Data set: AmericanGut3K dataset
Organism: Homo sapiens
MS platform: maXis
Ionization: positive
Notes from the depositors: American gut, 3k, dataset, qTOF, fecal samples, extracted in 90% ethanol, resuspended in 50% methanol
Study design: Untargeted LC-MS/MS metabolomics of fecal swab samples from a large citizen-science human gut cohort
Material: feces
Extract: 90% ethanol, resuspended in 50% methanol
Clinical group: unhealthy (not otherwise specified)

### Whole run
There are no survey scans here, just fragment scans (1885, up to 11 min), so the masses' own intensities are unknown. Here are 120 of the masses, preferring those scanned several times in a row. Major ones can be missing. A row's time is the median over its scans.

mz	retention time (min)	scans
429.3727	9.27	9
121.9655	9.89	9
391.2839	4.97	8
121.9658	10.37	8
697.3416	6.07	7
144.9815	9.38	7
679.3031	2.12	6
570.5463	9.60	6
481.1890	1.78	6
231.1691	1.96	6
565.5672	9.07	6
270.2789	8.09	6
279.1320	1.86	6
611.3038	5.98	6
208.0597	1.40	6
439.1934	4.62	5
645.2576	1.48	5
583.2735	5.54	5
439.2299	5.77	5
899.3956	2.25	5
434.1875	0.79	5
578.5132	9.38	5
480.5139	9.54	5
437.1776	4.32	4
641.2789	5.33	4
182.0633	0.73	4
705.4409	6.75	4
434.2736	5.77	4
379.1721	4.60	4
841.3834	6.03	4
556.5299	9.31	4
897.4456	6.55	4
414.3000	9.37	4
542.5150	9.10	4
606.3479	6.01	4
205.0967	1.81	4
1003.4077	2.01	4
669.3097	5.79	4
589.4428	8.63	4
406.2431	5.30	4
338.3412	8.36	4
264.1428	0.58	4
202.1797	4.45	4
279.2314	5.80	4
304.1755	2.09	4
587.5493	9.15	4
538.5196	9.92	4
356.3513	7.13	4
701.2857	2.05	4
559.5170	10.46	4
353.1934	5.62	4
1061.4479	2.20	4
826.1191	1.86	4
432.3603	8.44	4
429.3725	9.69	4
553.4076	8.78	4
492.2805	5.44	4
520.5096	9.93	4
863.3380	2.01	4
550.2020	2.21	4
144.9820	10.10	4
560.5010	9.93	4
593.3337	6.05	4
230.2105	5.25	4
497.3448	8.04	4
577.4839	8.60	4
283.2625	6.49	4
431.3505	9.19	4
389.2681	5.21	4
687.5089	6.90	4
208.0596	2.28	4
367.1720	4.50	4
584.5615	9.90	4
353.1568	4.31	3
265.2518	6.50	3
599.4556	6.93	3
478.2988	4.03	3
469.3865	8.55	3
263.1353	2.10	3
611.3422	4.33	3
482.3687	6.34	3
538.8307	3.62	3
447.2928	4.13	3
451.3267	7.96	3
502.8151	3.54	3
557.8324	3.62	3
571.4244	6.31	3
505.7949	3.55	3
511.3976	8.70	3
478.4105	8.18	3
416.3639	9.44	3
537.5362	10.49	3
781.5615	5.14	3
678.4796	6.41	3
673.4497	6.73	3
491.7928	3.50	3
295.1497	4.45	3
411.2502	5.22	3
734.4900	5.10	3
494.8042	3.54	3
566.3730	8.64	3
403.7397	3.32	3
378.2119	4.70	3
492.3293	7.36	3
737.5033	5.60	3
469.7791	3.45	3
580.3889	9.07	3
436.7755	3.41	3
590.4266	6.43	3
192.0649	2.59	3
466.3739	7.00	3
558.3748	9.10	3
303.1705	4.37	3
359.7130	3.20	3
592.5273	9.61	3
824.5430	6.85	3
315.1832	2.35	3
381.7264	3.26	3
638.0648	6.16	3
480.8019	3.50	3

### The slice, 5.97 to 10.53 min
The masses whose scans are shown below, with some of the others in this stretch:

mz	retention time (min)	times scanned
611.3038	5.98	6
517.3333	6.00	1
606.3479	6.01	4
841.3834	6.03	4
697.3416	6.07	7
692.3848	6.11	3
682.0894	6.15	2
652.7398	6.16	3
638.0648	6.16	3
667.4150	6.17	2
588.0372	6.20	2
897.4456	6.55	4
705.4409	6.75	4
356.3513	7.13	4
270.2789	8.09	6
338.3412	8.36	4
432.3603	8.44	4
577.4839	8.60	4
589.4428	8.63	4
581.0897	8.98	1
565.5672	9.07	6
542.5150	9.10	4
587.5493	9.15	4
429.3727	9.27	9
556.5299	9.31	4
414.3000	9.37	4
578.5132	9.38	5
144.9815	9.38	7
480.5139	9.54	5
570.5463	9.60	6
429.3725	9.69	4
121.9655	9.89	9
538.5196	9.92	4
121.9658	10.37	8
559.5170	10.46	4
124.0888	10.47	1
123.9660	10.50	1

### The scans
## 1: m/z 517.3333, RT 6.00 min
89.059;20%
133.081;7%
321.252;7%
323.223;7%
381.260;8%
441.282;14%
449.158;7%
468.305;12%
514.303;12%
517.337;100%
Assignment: By mass alone: 89.059 C4H9O2+. Commonly read as 89.059 (polyethylene glycol unit), though other structures fit. No confident formula. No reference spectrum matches.

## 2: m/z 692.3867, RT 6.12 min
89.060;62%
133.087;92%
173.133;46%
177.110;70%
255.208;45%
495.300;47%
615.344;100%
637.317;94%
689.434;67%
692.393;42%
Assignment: Ion formula probably C33H58NO14+. This scan alone may not settle the call.

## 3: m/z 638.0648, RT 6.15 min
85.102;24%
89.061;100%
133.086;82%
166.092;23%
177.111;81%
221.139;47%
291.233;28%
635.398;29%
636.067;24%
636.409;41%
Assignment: By mass alone: 133.086 C6H13O3+. Commonly read as 133.086 (polyethylene glycol unit), though other structures fit. No confident formula. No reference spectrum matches.

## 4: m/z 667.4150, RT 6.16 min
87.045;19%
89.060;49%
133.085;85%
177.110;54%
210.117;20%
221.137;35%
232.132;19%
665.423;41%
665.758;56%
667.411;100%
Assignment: By mass alone: 89.060 C4H9O2+. Commonly read as 89.060 (polyethylene glycol unit), though other structures fit. No confident formula. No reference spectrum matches.

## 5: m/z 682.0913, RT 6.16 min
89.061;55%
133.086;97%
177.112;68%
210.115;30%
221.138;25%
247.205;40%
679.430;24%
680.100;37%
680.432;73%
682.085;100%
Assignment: By mass alone: 133.086 C6H13O3+, 89.061 C4H9O2+. Commonly read as 133.086 (polyethylene glycol unit), 89.061 (polyethylene glycol unit), though other structures fit. No confident formula. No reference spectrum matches.

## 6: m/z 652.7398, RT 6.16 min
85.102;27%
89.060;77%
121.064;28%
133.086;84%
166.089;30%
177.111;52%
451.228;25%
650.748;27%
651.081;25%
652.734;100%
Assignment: By mass alone: 133.086 C6H13O3+, 89.060 C4H9O2+. Commonly read as 133.086 (polyethylene glycol unit), 89.060 (polyethylene glycol unit), though other structures fit. No confident formula. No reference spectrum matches.

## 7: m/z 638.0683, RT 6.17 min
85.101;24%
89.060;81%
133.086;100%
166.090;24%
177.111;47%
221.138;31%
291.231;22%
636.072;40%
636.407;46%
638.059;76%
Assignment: By mass alone: 89.060 C4H9O2+, 85.101 C6H13+. Commonly read as 89.060 (polyethylene glycol unit), though other structures fit. No confident formula. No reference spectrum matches.

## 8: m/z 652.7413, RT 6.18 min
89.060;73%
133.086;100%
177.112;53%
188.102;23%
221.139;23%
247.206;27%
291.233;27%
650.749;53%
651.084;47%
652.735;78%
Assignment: By mass alone: 133.086 C6H13O3+, 89.060 C4H9O2+. Commonly read as 133.086 (polyethylene glycol unit), 89.060 (polyethylene glycol unit), though other structures fit. No confident formula. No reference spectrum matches.

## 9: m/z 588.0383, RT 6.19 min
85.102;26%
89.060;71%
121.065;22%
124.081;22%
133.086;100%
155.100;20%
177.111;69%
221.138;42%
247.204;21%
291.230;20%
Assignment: By mass alone: 89.060 C4H9O2+, 85.102 C6H13+. Commonly read as 89.060 (polyethylene glycol unit), though other structures fit. No confident formula. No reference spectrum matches.

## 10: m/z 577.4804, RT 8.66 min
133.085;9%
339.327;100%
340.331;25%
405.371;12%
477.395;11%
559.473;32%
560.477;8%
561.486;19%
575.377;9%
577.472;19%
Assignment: Ion formula probably C36H65O5+.
Fragment ions: 339.327 C22H43O2+ | 405.371 C27H49O2+ | 477.395 C30H53O4+ | 559.473 C36H63O4+ (loss of H2O)

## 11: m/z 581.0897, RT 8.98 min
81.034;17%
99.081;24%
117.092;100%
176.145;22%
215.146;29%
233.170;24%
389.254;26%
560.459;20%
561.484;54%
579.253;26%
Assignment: Ion formula probably C26H27Cl2N2O7S+.

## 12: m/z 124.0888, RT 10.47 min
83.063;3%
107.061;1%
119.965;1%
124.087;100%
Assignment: The ion is C6H10N3+.

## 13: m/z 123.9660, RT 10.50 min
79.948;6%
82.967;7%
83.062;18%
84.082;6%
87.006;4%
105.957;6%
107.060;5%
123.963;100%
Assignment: No confident formula. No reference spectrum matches.

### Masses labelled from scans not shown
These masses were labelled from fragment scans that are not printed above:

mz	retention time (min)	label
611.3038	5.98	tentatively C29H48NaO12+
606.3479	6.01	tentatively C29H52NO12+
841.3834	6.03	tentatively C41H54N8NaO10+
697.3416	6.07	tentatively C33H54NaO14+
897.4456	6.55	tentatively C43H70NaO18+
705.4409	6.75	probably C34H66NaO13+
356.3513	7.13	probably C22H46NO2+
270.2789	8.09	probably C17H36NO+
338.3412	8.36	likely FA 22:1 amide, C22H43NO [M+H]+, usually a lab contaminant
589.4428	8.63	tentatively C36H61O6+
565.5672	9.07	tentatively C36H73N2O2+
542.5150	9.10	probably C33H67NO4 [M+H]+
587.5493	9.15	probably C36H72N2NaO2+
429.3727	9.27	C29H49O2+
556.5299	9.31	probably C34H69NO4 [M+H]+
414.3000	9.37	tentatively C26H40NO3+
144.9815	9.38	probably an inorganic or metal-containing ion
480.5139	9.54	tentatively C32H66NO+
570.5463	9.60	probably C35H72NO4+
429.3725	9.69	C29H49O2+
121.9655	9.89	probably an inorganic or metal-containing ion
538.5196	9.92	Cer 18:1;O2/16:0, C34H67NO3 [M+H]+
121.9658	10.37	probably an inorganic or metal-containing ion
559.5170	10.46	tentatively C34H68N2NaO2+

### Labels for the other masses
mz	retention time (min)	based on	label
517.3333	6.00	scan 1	unknown
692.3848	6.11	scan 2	tentatively C33H58NO14+
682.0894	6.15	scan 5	unknown
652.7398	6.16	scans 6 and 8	unknown
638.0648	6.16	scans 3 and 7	unknown
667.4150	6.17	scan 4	unknown
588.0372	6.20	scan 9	unknown
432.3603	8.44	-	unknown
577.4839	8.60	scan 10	tentatively C36H65O5+
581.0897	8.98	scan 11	tentatively C26H27Cl2N2O7S+
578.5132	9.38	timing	probably [M+Na]+ of the molecule that gives 556.5299 (C34H69NO4)
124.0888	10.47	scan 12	probably C6H10N3+
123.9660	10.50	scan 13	unknown

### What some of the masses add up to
- At 9.31 min, 2 masses probably come from one molecule, C34H69NO4: 556.5299 [M+H]+ and 578.5132 [M+Na]+.